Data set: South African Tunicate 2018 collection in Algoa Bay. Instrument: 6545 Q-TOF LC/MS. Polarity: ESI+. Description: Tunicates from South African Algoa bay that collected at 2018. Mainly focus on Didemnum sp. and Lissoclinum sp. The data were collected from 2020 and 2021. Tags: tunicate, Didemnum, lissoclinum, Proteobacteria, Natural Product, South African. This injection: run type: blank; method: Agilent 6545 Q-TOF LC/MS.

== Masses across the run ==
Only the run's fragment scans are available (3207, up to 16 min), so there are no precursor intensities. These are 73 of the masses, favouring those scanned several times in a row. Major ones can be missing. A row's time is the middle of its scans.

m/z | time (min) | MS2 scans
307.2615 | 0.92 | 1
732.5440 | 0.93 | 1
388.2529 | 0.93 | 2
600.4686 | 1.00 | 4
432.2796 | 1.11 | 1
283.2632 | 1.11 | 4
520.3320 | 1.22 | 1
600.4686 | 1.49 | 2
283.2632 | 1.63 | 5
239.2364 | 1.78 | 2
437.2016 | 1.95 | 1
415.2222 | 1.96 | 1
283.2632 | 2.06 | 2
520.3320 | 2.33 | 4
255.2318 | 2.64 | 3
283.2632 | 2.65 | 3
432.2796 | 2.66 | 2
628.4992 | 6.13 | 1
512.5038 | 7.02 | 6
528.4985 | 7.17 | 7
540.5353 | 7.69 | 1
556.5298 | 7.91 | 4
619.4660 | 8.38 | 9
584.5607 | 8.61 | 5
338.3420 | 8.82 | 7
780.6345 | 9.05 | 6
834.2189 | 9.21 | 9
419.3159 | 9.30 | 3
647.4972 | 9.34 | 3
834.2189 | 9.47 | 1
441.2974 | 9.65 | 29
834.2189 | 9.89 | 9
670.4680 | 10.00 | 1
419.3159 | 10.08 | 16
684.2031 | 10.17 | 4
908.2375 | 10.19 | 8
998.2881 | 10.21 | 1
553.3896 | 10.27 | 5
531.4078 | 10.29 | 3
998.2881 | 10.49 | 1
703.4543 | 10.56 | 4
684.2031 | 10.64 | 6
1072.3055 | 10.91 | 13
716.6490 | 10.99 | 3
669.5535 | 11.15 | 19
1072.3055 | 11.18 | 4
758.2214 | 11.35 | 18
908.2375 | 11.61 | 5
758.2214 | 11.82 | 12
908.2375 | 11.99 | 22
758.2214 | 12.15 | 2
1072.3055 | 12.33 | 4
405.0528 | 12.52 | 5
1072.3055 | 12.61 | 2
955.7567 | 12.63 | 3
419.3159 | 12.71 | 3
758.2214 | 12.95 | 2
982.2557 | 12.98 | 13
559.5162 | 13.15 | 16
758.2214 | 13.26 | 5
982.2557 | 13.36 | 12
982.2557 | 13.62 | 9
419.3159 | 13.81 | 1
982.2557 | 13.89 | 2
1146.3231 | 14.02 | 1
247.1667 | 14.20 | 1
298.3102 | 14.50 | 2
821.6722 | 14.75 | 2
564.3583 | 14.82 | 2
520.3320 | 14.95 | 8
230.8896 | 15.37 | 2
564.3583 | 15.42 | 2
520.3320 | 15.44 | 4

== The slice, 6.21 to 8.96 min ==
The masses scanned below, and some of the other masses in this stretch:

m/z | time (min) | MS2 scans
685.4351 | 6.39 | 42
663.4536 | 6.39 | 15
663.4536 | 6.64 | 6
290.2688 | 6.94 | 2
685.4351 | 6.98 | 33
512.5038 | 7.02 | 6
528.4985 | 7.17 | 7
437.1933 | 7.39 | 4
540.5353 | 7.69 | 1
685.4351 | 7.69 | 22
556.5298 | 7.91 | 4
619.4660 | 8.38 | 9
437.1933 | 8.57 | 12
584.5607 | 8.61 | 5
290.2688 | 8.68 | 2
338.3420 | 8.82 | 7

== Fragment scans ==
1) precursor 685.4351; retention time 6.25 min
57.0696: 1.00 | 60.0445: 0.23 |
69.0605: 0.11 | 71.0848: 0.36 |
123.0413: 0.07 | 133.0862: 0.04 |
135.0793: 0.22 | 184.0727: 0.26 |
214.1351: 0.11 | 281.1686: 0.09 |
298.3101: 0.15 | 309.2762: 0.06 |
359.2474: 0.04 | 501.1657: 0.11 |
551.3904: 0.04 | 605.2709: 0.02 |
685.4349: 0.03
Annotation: C42H63NaO4P+; most likely C42H63O4P as [M+Na]+. No structure assigned. Class: Organic phosphoric acids and derivatives. This ion alone may not settle the call.
Fragment ions: 685.4349: C42H63NaO4P+ precursor; 214.1351: C15H18O+•; 71.0848: C5H11+; 57.0696: C4H9+

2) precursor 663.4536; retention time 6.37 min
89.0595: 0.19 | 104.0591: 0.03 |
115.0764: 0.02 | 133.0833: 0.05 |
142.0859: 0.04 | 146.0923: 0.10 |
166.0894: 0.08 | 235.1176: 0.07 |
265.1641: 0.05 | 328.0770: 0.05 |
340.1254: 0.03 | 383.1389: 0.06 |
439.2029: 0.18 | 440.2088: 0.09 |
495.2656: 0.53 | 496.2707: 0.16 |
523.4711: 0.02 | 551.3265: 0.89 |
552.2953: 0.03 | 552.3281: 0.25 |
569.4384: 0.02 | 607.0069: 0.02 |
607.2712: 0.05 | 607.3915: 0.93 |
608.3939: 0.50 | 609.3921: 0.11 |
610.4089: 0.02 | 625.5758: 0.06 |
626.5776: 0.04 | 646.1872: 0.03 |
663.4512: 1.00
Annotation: [M+H]+, C42H63O4P, c1cc(OP(=O)(Oc2ccc(C(C)(C)C)cc2C(C)(C)C)Oc2ccc(C(C)(C)C)cc2C(C)(C)C)c(C(C)(C)C)cc1C(C)(C)C, Tris(2,4-di-tert-butylphenyl)phosphate [level 2]. Belongs to Organic phosphoric acids and derivatives.
Fragment ions: 663.4512: C42H64O4P+ precursor; 607.3915: C38H56O4P+ (loss of C4H8); 551.3265: C34H48O4P+; 495.2656: C30H40O4P+; 439.2029: C26H32O4P+; 383.1389: C22H24O4P+

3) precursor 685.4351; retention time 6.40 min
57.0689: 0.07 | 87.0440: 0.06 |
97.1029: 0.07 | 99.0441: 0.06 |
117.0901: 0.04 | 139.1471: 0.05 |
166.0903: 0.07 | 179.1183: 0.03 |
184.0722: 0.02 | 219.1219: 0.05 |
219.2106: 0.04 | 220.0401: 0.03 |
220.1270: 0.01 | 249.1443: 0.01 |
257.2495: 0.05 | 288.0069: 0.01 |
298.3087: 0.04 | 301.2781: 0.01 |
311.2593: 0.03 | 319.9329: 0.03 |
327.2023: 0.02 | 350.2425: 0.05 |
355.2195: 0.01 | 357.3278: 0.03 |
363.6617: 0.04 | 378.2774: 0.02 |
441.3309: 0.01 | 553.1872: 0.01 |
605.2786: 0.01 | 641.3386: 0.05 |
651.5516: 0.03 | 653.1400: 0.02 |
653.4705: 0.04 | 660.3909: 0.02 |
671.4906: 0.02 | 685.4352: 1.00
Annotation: The ion is C42H63NaO4P+. This ion alone may not settle the call.

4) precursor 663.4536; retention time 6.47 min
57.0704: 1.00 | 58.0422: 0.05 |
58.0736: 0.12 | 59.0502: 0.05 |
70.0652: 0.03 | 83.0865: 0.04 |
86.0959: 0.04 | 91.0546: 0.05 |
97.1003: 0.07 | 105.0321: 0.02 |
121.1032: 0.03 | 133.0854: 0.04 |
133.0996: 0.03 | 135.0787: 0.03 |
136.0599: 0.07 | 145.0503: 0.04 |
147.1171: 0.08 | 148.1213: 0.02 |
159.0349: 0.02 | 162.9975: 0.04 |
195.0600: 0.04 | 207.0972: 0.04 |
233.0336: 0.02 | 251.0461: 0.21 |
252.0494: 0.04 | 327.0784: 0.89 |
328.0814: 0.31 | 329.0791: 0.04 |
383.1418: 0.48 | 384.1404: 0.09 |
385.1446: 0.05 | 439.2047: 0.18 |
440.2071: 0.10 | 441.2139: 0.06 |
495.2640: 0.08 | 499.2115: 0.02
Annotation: C42H64O4P+; most likely C42H63O4P as [M+H]+. No structure assigned. Class: Organic phosphoric acids and derivatives.
Fragment ions: 495.2640: C30H40O4P+; 439.2047: C26H32O4P+; 383.1418: C22H24O4P+; 251.0461: C12H12O4P+; 147.1171: C11H15+; 97.1003: C7H13+; 91.0546: C7H7+; 57.0704: C4H9+
Chance of each structure for C42H63O4P [M+H]+: Tris(2,4-di-tert-butylphenyl)phosphate, CC(C)(C)c1ccc(OP(=O)(Oc2ccc(C(C)(C)C)cc2C(C)(C)C)Oc2ccc(C(C)(C)C)cc2C(C)(C)C)c(C(C)(C)C)c1, p=0.46; tris[2-(2,4,4-trimethylpentan-2-yl)phenyl] phosphate, CC(C)(C)CC(C)(C)c1ccccc1OP(=O)(Oc1ccccc1C(C)(C)CC(C)(C)C)Oc1ccccc1C(C)(C)CC(C)(C)C, p=0.05; not listed, p=0.49

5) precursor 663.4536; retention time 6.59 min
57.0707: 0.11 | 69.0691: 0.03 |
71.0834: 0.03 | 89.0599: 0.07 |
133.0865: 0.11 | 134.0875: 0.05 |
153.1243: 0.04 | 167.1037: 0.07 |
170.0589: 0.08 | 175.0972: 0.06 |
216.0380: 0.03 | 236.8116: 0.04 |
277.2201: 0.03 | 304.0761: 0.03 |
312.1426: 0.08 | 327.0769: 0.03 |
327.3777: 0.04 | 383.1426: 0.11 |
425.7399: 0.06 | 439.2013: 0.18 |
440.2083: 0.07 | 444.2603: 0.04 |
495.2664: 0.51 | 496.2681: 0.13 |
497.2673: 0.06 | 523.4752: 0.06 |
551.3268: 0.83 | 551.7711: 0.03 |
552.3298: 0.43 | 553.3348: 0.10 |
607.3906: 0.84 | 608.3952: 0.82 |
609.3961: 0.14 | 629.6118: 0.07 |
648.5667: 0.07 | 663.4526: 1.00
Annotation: Level 3: C42H63O4P | [M+H]+ | Tris(2,4-di-tert-butylphenyl)phosphate or isomer | CC(C)(C)c1ccc(OP(=O)(Oc2ccc(C(C)(C)C)cc2C(C)(C)C)Oc2ccc(C(C)(C)C)cc2C(C)(C)C)c(C(C)(C)C)c1. Compound class: Organic acids and derivatives / Organic phosphoric acids and derivatives.
Fragment ions: 663.4526: C42H64O4P+ precursor; 608.3952: C38H57O4P+•; 607.3906: C38H56O4P+ (loss of C4H8); 551.3268: C34H48O4P+; 495.2664: C30H40O4P+; 439.2013: C26H32O4P+; 383.1426: C22H24O4P+; 327.0769: C18H16O4P+

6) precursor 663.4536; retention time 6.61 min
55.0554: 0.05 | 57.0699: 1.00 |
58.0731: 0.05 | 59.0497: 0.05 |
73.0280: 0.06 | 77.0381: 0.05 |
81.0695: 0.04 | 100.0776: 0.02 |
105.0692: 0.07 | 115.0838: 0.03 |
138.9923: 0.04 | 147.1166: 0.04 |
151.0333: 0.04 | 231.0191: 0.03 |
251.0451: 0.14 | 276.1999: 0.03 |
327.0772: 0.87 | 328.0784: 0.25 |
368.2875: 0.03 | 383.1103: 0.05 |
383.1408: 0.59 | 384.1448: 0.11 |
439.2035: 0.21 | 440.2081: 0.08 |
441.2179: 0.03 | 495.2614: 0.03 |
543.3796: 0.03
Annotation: C42H64O4P+; most likely C42H63O4P as [M+H]+. No structure assigned. Class: Organic phosphoric acids and derivatives.
Fragment ions: 439.2035: C26H32O4P+; 383.1408: C22H24O4P+; 327.0772: C18H16O4P+; 105.0692: C8H9+; 81.0695: C6H9+; 77.0381: C6H5+; 59.0497: C3H7O+; 57.0699: C4H9+
Chance of each structure for C42H63O4P [M+H]+: Tris(2,4-di-tert-butylphenyl)phosphate, CC(C)(C)c1ccc(OP(=O)(Oc2ccc(C(C)(C)C)cc2C(C)(C)C)Oc2ccc(C(C)(C)C)cc2C(C)(C)C)c(C(C)(C)C)c1, p=0.46; tris[2-(2,4,4-trimethylpentan-2-yl)phenyl] phosphate, CC(C)(C)CC(C)(C)c1ccccc1OP(=O)(Oc1ccccc1C(C)(C)CC(C)(C)C)Oc1ccccc1C(C)(C)CC(C)(C)C, p=0.05; not listed, p=0.49

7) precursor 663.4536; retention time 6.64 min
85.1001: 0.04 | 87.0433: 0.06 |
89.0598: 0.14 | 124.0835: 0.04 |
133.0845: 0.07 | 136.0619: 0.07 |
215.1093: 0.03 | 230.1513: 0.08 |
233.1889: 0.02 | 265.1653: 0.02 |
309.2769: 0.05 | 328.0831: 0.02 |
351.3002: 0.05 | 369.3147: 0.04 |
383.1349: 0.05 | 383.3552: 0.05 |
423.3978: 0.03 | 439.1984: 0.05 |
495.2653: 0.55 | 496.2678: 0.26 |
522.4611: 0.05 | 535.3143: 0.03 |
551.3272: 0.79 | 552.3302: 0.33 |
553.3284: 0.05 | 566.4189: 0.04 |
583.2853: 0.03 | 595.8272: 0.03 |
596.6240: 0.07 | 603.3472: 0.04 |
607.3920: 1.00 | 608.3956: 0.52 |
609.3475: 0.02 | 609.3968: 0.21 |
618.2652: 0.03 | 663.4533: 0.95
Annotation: Tentative: Tris(2,4-di-tert-butylphenyl)phosphate (C42H63O4P, [M+H]+), CC(C)(C)c1ccc(OP(=O)(Oc2ccc(C(C)(C)C)cc2C(C)(C)C)Oc2ccc(C(C)(C)C)cc2C(C)(C)C)c(C(C)(C)C)c1, or a close isomer. (Organic phosphoric acids and derivatives).
Fragment ions: 663.4533: C42H64O4P+ precursor; 608.3956: C38H57O4P+•; 607.3920: C38H56O4P+ (loss of C4H8); 551.3272: C34H48O4P+; 495.2653: C30H40O4P+

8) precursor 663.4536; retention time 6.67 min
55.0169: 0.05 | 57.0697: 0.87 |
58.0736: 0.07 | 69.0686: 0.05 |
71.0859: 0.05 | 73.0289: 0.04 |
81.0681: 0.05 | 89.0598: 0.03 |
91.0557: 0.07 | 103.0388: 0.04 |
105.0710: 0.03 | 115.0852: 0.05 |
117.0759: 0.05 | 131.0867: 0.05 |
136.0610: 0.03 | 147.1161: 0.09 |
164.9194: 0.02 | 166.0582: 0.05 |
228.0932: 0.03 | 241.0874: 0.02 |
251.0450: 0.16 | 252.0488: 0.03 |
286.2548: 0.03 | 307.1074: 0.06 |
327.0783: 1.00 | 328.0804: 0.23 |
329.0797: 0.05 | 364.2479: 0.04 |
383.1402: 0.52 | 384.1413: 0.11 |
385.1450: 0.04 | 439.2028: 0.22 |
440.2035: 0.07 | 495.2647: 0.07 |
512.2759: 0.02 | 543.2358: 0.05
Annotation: C42H64O4P+; most likely C42H63O4P as [M+H]+. No structure assigned. Class: Organic phosphoric acids and derivatives.
Fragment ions: 495.2647: C30H40O4P+; 439.2028: C26H32O4P+; 383.1402: C22H24O4P+; 327.0783: C18H16O4P+; 307.1074: C16H20O4P+; 147.1161: C11H15+; 71.0859: C5H11+; 57.0697: C4H9+; 55.0169: C3H3O+
Chance of each structure for C42H63O4P [M+H]+: Tris(2,4-di-tert-butylphenyl)phosphate, CC(C)(C)c1ccc(OP(=O)(Oc2ccc(C(C)(C)C)cc2C(C)(C)C)Oc2ccc(C(C)(C)C)cc2C(C)(C)C)c(C(C)(C)C)c1, p=0.46; tris[2-(2,4,4-trimethylpentan-2-yl)phenyl] phosphate, CC(C)(C)CC(C)(C)c1ccccc1OP(=O)(Oc1ccccc1C(C)(C)CC(C)(C)C)Oc1ccccc1C(C)(C)CC(C)(C)C, p=0.05; not listed, p=0.49

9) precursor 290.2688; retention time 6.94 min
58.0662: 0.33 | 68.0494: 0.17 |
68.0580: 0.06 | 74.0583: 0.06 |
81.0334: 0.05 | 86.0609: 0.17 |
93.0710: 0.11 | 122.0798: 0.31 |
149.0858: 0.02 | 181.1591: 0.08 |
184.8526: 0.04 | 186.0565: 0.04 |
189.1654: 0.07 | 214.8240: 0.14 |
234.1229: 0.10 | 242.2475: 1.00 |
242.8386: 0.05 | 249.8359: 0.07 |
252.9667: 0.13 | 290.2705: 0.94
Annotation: [M+H]+ of C16H35NO3; a weak lead is N,N-bis(2-hydroxyethyl)dodecan-1-amine oxide, CCCCCCCCCCCC[N+]([O-])(CCO)CCO or something close to it. Class: Organonitrogen compounds. A better scan would help confirm this.
Fragment ions: 290.2705: C16H36NO3+ precursor; 242.2475: C15H32NO+ (loss of CH4O2); 86.0609: C4H8NO+; 81.0334: C5H5O+; 68.0494: C4H6N+

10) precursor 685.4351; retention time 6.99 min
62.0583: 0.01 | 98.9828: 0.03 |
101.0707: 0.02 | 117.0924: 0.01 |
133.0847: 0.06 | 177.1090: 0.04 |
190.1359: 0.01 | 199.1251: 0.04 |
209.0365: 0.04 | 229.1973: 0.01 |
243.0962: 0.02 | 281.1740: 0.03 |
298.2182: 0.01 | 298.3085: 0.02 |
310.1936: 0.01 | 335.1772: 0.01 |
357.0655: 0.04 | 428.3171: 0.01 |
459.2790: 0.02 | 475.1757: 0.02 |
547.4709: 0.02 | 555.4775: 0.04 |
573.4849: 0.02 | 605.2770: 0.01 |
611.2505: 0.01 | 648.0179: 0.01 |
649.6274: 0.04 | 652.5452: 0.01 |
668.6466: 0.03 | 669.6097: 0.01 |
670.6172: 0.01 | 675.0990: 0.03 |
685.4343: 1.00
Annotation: The ion is C42H63NaO4P+. This ion alone may not settle the call.

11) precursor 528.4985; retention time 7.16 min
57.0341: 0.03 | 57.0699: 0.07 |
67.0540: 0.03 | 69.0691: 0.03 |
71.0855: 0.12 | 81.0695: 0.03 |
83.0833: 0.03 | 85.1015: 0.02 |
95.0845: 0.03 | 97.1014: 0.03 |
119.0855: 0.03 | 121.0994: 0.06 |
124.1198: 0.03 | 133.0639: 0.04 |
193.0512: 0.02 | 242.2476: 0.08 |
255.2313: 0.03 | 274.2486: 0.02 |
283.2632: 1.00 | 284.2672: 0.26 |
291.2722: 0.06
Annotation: Tentative composition C32H66NO4+. A better scan would help confirm this.
Fragment ions: 283.2632: C18H35O2+; 242.2476: C15H32NO+; 71.0855: C5H11+; 57.0699: C4H9+

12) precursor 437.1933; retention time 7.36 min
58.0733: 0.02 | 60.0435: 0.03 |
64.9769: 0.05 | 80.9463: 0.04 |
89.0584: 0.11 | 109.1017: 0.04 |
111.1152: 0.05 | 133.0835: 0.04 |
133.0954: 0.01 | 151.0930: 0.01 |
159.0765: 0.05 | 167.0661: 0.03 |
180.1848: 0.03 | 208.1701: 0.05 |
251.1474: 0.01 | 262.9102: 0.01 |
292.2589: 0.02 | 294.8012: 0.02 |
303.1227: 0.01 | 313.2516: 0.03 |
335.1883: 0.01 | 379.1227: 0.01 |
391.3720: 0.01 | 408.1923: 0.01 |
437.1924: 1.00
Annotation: Tentative composition C24H30NaO6+. A better scan would help confirm this.

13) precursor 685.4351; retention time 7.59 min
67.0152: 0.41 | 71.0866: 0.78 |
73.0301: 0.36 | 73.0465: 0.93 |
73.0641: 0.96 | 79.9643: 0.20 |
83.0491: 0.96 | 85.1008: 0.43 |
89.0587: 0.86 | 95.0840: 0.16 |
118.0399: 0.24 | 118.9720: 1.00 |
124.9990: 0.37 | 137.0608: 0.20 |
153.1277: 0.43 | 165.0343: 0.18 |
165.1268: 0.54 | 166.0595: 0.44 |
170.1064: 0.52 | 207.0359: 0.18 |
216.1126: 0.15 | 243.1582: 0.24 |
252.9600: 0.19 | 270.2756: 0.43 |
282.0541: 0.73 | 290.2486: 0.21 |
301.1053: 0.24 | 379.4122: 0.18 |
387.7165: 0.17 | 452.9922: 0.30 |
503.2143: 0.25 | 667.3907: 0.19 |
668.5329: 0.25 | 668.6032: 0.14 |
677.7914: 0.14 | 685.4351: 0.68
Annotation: The ion is C42H63NaO4P+. This ion alone may not settle the call.

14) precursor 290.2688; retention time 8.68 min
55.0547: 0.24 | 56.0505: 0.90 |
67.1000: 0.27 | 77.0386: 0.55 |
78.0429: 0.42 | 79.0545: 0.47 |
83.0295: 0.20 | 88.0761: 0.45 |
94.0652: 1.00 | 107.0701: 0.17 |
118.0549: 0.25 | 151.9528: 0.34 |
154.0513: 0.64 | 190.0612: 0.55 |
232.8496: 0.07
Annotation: Tentative composition C16H36NO3+.

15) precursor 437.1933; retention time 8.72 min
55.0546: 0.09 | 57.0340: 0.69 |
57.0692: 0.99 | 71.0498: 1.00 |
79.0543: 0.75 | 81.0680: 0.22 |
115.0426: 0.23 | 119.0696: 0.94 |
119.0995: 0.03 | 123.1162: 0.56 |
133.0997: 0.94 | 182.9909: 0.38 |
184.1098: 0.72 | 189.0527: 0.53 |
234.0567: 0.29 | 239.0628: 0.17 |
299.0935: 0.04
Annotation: Tentative composition C24H30NaO6+. A better scan would help confirm this.
Fragment ions: 189.0527: C9H10NaO3+; 182.9909: C5H4NaO6+; 123.1162: C9H15+; 119.0696: C5H11O3+; 79.0543: C6H7+; 71.0498: C4H7O+; 57.0692: C4H9+; 57.0340: C3H5O+; 55.0546: C4H7+

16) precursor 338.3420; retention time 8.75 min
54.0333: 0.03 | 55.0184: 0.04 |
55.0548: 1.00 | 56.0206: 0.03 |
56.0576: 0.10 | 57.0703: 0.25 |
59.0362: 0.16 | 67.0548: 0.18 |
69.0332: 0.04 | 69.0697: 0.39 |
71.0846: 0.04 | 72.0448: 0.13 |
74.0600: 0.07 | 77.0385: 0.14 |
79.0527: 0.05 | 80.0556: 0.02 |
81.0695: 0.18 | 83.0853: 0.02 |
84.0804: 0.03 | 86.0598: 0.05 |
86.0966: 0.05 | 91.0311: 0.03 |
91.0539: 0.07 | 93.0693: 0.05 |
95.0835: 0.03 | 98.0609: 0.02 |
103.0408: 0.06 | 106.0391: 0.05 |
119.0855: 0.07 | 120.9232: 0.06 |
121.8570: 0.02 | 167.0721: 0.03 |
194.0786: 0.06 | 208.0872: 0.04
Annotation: Tentative composition C22H44NO+.
Fragment ions: 119.0855: C9H11+; 93.0693: C7H9+; 91.0539: C7H7+; 86.0966: C5H12N+; 86.0598: C4H8NO+; 81.0695: C6H9+; 77.0385: C6H5+; 74.0600: C3H8NO+; 72.0448: C3H6NO+; 69.0697: C5H9+; 67.0548: C5H7+; 57.0703: C4H9+; 55.0548: C4H7+; 55.0184: C3H3O+

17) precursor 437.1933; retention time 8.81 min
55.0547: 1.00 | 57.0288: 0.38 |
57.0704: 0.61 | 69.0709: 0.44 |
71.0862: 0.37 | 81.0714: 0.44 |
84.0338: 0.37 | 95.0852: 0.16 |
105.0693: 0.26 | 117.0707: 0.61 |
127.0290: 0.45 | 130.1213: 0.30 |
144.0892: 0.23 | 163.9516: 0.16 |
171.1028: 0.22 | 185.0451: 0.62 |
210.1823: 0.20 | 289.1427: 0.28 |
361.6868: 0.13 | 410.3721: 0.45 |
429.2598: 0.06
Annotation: Tentative composition C24H30NaO6+. A better scan would help confirm this.
Fragment ions: 289.1427: C17H21O4+; 185.0451: C8H9O5+; 117.0707: C9H9+; 105.0693: C8H9+; 95.0852: C7H11+; 71.0862: C5H11+; 57.0704: C4H9+; 55.0547: C4H7+

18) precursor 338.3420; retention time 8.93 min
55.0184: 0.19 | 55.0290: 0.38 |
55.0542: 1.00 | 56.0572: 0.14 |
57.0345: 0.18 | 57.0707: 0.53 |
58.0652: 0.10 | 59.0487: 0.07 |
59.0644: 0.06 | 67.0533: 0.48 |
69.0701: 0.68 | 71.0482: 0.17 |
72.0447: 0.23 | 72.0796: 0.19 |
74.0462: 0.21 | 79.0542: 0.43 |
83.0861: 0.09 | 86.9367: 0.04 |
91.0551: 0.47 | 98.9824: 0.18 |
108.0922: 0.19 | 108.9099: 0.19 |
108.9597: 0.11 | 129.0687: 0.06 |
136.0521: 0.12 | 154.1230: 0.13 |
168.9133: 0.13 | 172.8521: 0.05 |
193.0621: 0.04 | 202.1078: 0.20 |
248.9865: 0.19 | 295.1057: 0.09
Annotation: Tentative composition C22H44NO+.
Fragment ions: 154.1230: C9H16NO+; 91.0551: C7H7+; 83.0861: C6H11+; 79.0542: C6H7+; 72.0447: C3H6NO+; 71.0482: C4H7O+; 69.0701: C5H9+; 67.0533: C5H7+; 59.0487: C3H7O+; 58.0652: C3H8N+; 57.0707: C4H9+; 55.0542: C4H7+; 55.0184: C3H3O+

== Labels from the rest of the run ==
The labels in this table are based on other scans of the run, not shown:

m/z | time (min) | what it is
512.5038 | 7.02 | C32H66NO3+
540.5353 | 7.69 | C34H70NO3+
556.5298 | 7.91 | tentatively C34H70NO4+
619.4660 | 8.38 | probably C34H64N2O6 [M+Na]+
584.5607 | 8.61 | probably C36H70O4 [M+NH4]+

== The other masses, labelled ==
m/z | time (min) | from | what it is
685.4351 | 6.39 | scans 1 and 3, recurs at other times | probably C42H63O4P [M+Na]+ (perhaps background, or a peak's tail)
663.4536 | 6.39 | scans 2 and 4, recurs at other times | putatively Tris(2,4-di-tert-butylphenyl)phosphate, C42H63O4P [M+H]+, usually a lab contaminant (perhaps background, or a peak's tail)
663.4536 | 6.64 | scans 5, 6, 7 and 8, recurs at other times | tentatively Tris(2,4-di-tert-butylphenyl)phosphate or an isomer, C42H63O4P [M+H]+, usually a lab contaminant (perhaps background, or a peak's tail)
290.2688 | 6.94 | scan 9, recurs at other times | tentatively N,N-bis(2-hydroxyethyl)dodecan-1-amine oxide or an isomer, C16H35NO3 [M+H]+, usually a lab contaminant (perhaps background, or a peak's tail)
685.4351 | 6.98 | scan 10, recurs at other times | probably C42H63NaO4P+ (perhaps background, or a peak's tail)
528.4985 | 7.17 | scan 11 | tentatively C32H66NO4+
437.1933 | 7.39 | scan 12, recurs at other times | tentatively C24H30NaO6+ (perhaps background, or a peak's tail)
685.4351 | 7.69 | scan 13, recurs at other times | probably C42H63NaO4P+ (perhaps background, or a peak's tail)
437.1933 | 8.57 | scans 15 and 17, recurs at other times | tentatively C24H30NaO6+ (perhaps background, or a peak's tail)
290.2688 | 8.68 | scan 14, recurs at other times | tentatively C16H36NO3+ (perhaps background, or a peak's tail)
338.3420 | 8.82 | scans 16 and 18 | tentatively C22H44NO+